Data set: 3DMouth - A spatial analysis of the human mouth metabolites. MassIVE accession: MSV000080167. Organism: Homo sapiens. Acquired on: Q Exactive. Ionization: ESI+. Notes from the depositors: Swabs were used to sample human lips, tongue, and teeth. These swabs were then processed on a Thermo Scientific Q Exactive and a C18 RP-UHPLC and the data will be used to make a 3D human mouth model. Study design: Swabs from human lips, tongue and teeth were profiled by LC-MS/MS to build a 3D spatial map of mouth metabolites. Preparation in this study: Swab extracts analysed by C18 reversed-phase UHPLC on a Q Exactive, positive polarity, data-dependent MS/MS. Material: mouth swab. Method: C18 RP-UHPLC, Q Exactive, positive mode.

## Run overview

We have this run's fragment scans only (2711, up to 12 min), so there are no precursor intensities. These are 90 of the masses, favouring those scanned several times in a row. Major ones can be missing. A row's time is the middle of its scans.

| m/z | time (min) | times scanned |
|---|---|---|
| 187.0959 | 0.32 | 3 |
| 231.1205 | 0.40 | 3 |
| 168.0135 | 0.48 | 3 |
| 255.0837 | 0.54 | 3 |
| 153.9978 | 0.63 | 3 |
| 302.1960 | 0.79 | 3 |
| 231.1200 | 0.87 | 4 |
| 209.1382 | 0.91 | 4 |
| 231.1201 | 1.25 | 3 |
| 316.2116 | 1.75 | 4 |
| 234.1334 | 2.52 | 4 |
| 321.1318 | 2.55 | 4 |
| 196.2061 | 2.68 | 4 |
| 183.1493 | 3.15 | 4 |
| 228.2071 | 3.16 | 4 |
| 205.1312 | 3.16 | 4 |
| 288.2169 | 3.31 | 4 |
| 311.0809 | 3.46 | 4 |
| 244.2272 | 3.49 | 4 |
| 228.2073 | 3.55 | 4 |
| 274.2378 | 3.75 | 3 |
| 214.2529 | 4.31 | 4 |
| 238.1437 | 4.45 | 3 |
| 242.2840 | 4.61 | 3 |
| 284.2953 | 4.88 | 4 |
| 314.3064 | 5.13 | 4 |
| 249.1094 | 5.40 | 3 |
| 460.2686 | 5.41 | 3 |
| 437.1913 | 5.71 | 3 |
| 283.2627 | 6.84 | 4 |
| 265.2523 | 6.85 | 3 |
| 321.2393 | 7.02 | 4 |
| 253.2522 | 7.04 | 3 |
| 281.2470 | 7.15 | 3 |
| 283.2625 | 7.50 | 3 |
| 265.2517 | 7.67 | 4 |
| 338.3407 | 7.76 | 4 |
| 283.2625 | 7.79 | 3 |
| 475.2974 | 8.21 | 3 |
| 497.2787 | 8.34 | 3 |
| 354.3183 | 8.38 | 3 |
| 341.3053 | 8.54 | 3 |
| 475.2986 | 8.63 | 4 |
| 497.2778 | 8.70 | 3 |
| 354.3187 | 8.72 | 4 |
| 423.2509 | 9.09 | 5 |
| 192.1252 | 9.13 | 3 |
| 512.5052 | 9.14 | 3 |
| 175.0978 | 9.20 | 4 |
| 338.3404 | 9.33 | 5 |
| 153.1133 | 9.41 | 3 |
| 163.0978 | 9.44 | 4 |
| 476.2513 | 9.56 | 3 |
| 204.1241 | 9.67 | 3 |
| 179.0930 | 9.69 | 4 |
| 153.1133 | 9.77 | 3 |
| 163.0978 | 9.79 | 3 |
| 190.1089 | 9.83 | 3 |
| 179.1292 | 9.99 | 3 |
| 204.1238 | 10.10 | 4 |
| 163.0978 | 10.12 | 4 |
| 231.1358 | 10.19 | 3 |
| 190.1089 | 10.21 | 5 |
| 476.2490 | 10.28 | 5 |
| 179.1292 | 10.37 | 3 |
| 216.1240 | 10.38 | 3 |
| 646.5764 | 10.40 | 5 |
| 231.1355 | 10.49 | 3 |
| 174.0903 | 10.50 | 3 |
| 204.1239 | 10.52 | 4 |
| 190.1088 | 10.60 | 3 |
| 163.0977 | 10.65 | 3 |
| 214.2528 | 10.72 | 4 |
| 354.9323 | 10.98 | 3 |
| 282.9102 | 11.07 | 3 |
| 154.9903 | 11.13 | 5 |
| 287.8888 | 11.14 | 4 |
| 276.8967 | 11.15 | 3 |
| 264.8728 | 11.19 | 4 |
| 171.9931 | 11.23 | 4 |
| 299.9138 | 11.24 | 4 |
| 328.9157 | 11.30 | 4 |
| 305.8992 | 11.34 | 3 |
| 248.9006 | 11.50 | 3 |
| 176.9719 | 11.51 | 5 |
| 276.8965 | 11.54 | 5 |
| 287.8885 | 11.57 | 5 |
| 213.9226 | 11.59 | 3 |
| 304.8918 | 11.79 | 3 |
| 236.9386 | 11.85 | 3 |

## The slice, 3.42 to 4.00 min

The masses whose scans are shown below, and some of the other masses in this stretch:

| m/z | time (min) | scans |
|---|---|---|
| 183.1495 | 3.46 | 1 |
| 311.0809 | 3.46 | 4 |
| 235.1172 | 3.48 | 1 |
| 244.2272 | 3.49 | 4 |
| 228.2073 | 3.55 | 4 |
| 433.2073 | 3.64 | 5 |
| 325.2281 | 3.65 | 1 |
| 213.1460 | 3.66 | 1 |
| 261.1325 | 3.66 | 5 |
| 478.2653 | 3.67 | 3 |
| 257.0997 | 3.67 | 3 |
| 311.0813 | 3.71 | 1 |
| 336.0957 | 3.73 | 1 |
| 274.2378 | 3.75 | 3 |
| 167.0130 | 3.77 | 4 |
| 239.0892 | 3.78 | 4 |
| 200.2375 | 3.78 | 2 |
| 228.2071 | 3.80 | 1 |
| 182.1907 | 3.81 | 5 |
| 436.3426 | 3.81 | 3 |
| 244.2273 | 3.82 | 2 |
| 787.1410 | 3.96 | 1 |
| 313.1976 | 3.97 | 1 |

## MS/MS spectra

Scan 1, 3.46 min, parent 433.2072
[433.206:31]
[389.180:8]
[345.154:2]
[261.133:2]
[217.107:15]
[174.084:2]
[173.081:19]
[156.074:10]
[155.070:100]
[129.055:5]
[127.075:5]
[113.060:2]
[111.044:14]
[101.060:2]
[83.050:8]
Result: [M+H]+ of C20H32O10; best candidate, uncertain: 1,4,7,14,17,20-hexaoxacyclohexacosane-8,13,21,26-tetrone, O=C1CCCCC(=O)OCCOCCOC(=O)CCCCC(=O)OCCOCCO1.
Ranked candidates for C20H32O10 [M+H]+:
1,4,7,14,17,20-hexaoxacyclohexacosane-8,13,21,26-tetrone, O=C1CCCCC(=O)OCCOCCOC(=O)CCCCC(=O)OCCOCCO1 0.67
not listed 0.33
Assigned peaks:
433.206: precursor
389.180: C18H29O9+
217.107: C10H17O5+
173.081: C8H13O4+
155.070: C8H11O3+
129.055: C6H9O3+
127.075: C7H11O2+
111.044: C6H7O2+
83.050: C5H7O+

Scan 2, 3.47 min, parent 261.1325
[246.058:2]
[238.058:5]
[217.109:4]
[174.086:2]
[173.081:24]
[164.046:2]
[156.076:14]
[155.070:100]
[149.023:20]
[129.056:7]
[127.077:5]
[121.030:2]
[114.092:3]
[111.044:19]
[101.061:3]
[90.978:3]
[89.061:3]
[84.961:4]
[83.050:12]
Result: Likely magnesium adduct ion: MgC12H19N3O2+.

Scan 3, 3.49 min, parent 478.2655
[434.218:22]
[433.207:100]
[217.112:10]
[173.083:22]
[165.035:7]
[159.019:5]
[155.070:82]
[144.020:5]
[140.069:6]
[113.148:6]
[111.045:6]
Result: Ion formula probably C22H40NO10+. This ion alone may not settle the call.
Assigned peaks:
433.207: C20H33O10+
155.070: C8H11O3+
111.045: C6H7O2+

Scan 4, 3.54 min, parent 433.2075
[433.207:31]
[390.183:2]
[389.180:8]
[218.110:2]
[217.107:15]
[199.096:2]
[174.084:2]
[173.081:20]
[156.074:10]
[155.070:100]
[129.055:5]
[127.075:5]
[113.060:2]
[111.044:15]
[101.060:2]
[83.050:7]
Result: [M+H]+ of C20H32O10; best candidate, uncertain: 1,4,7,14,17,20-hexaoxacyclohexacosane-8,13,21,26-tetrone, O=C1CCCCC(=O)OCCOCCOC(=O)CCCCC(=O)OCCOCCO1. Likely class: Carboxylic acids and derivatives.
Ranked candidates for C20H32O10 [M+H]+:
1,4,7,14,17,20-hexaoxacyclohexacosane-8,13,21,26-tetrone, O=C1CCCCC(=O)OCCOCCOC(=O)CCCCC(=O)OCCOCCO1 0.67
not listed 0.33
Assigned peaks:
433.207: precursor
389.180: C18H29O9+
217.107: C10H17O5+
173.081: C8H13O4+
155.070: C8H11O3+
129.055: C6H9O3+
127.075: C7H11O2+
111.044: C6H7O2+
83.050: C5H7O+

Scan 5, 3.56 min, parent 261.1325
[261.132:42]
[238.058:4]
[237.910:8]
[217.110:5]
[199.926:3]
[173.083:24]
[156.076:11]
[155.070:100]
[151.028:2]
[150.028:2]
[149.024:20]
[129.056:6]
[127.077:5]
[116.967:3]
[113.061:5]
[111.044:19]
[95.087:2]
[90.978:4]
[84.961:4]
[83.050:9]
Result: Likely magnesium adduct ion: MgC12H19N3O2+.

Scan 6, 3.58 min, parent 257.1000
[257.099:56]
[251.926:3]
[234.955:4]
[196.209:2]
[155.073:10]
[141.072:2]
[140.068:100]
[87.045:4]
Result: Ion formula C10H18NaO6+; adduct and structure open. This ion alone may not settle the call. Some main peaks are unassigned, so the spectrum may be mixed.

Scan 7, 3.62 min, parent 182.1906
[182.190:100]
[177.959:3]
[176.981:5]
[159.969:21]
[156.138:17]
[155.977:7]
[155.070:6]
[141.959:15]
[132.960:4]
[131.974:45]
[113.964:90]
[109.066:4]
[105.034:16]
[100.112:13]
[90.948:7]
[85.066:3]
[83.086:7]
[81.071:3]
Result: Ion formula C12H24N+; adduct and structure open. Some main peaks are unassigned, so the spectrum may be mixed.

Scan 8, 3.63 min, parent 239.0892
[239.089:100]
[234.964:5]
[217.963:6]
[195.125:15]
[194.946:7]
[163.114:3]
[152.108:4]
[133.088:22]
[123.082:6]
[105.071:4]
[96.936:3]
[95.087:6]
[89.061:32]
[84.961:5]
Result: [M+Na]+ of C10H16O5; best candidate, uncertain: Lactone G (AA-DEG), O=C1CCCCC(=O)OCCOCCO1. This ion alone may not settle the call.
Assigned peaks:
239.089: precursor
133.088: C6H13O3+
123.082: C8H11O+
105.071: C8H9+
95.087: C7H11+
89.061: C4H9O2+

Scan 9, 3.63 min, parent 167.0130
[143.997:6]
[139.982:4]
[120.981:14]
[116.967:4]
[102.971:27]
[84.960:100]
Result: Likely inorganic or metal-containing ion.

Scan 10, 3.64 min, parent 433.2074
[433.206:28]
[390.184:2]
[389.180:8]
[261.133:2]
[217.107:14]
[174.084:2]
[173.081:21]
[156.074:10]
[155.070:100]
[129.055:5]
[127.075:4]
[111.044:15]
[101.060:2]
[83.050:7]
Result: [M+H]+ of C20H32O10; best candidate, uncertain: 1,4,7,14,17,20-hexaoxacyclohexacosane-8,13,21,26-tetrone, O=C1CCCCC(=O)OCCOCCOC(=O)CCCCC(=O)OCCOCCO1.
Ranked candidates for C20H32O10 [M+H]+:
1,4,7,14,17,20-hexaoxacyclohexacosane-8,13,21,26-tetrone, O=C1CCCCC(=O)OCCOCCOC(=O)CCCCC(=O)OCCOCCO1 0.67
not listed 0.33
Assigned peaks:
433.206: precursor
389.180: C18H29O9+
217.107: C10H17O5+
173.081: C8H13O4+
155.070: C8H11O3+
129.055: C6H9O3+
127.075: C7H11O2+
111.044: C6H7O2+
83.050: C5H7O+

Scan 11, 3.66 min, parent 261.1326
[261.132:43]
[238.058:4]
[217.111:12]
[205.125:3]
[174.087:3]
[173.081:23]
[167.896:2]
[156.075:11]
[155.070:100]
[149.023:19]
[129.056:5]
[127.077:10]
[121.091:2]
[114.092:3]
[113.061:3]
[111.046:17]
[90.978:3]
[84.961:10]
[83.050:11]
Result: Likely magnesium adduct ion: MgC12H19N3O2+.

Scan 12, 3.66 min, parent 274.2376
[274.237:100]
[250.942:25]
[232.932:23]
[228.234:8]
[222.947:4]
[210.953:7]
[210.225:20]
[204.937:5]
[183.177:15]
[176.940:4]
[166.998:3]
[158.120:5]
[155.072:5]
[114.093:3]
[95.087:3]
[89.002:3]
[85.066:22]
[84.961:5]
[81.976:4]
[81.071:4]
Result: Ion formula probably C15H32NO3+. A better scan would help confirm this.

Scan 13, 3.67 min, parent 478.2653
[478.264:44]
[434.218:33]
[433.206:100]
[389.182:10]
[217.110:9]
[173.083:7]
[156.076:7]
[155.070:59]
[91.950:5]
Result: Losses from the precursor: C2H7N to 433.206. Tentative formulas, best first: C22H40NO10+, score 0.42. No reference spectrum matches.

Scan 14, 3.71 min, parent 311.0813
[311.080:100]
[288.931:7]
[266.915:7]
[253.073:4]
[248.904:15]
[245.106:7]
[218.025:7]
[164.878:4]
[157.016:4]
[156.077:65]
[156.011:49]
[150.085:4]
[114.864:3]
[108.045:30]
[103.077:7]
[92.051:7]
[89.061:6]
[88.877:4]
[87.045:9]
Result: [M+H]+ of C12H14N4O4S; best candidate, uncertain: Sulfadimethoxine, COc1cc(NS(=O)(=O)c2ccc(N)cc2)nc(OC)n1. Likely class: Benzene and substituted derivatives.
Ranked candidates for C12H14N4O4S [M+H]+:
Sulfadimethoxine, COc1cc(NS(=O)(=O)c2ccc(N)cc2)nc(OC)n1 0.55
sulphamoprine, COc1cc(OC)nc(NS(=O)(=O)c2ccc(N)cc2)n1 0.26
Sulfadoxine, COc1ncnc(NS(=O)(=O)c2ccc(N)cc2)c1OC 0.09
not listed 0.10
Assigned peaks:
311.080: precursor
245.106: C12H13N4O2+
218.025: C6H8N3O4S+
156.077: C6H10N3O2+
156.011: C6H6NO2S+
108.045: C6H6NO+
103.077: C5H11O2+
92.051: C6H6N+
89.061: C4H9O2+
87.045: C4H7O2+

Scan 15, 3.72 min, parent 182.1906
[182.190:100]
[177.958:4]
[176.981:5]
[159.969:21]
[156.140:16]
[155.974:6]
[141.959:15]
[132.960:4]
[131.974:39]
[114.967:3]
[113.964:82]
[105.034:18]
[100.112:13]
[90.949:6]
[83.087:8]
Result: Ion formula C12H24N+; adduct and structure open. Some main peaks are unassigned, so the spectrum may be mixed.

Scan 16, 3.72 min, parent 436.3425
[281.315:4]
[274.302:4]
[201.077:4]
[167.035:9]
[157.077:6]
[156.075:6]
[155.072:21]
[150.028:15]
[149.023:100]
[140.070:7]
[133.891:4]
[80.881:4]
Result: C26H46NO4+; most likely C26H42O4 as [M+NH4]+. No structure assigned. A better scan would help confirm this.
Ranked candidates for C26H42O4 [M+NH4]+:
Dinonyl phthalate, CCCCCCCCCOC(=O)c1ccccc1C(=O)OCCCCCCCCC 0.07
dinonan-2-yl benzene-1,3-dicarboxylate, CCCCCCCC(C)OC(=O)c1cccc(C(=O)OC(C)CCCCCCC)c1 0.03
not listed 0.90
Assigned peaks:
167.035: C8H7O4+
155.072: C8H11O3+
149.023: C8H5O3+

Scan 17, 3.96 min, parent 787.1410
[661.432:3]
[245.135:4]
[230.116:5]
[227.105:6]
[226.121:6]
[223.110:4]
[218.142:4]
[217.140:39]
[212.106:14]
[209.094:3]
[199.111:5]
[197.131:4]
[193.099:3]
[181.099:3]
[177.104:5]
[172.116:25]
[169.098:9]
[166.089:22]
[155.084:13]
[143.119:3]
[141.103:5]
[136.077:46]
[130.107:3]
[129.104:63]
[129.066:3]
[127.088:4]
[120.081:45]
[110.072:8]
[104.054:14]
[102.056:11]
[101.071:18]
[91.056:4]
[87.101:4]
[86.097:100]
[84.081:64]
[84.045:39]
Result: Low-mass fragments fit 129.104 C6H13N2O+, 102.056 C4H8NO2+, 101.071 C4H9N2O+, 86.097 C5H12N+, 84.081 C5H10N+, 84.045 C4H6NO+. Formula: undetermined. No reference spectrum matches.

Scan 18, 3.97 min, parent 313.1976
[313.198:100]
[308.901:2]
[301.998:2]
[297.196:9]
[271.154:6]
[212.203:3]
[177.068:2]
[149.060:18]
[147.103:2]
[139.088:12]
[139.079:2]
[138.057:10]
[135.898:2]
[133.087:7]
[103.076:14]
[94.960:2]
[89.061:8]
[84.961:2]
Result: Low-mass fragments fit 139.088 C7H11N2O+, 89.061 C4H9O2+. Formula: undetermined. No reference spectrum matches.

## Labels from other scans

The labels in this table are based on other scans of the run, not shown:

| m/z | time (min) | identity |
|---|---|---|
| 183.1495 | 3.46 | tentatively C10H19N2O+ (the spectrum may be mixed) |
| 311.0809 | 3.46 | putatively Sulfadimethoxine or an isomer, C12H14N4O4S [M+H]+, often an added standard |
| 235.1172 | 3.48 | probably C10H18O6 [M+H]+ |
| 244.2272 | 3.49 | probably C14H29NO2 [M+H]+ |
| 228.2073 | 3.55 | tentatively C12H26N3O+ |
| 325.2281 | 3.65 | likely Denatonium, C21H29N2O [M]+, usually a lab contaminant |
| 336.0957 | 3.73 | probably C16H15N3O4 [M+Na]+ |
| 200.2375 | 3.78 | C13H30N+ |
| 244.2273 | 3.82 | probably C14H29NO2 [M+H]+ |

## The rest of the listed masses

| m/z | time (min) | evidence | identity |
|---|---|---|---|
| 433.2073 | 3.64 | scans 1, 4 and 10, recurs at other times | tentatively 1,4,7,14,17,20-hexaoxacyclohexacosane-8,13,21,26-tetrone, C20H32O10 [M+H]+, usually a lab contaminant (perhaps background, or a peak's tail) |
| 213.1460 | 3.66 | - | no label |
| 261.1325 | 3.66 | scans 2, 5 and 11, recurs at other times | probably a magnesium adduct ion (perhaps background, or a peak's tail) |
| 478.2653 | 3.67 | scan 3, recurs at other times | tentatively C22H40NO10+ (perhaps background, or a peak's tail) |
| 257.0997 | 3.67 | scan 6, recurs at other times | probably C10H18NaO6+ (the spectrum may be mixed) (perhaps background, or a peak's tail) |
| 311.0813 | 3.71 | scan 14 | tentatively Sulfadimethoxine, C12H14N4O4S [M+H]+, often an added standard |
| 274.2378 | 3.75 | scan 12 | tentatively C15H32NO3+ |
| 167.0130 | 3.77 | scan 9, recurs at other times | probably an inorganic or metal-containing ion (perhaps background, or a peak's tail) |
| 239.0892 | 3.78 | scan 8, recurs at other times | tentatively Lactone G (AA-DEG), C10H16O5 [M+Na]+, usually a lab contaminant (perhaps background, or a peak's tail) |
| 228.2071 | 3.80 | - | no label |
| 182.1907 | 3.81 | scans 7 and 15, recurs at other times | probably C12H24N+ (the spectrum may be mixed) (perhaps background, or a peak's tail) |
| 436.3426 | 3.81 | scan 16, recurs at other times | probably C26H42O4 [M+NH4]+ (perhaps background, or a peak's tail) |
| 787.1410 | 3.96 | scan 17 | no label |
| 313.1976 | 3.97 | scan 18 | no label |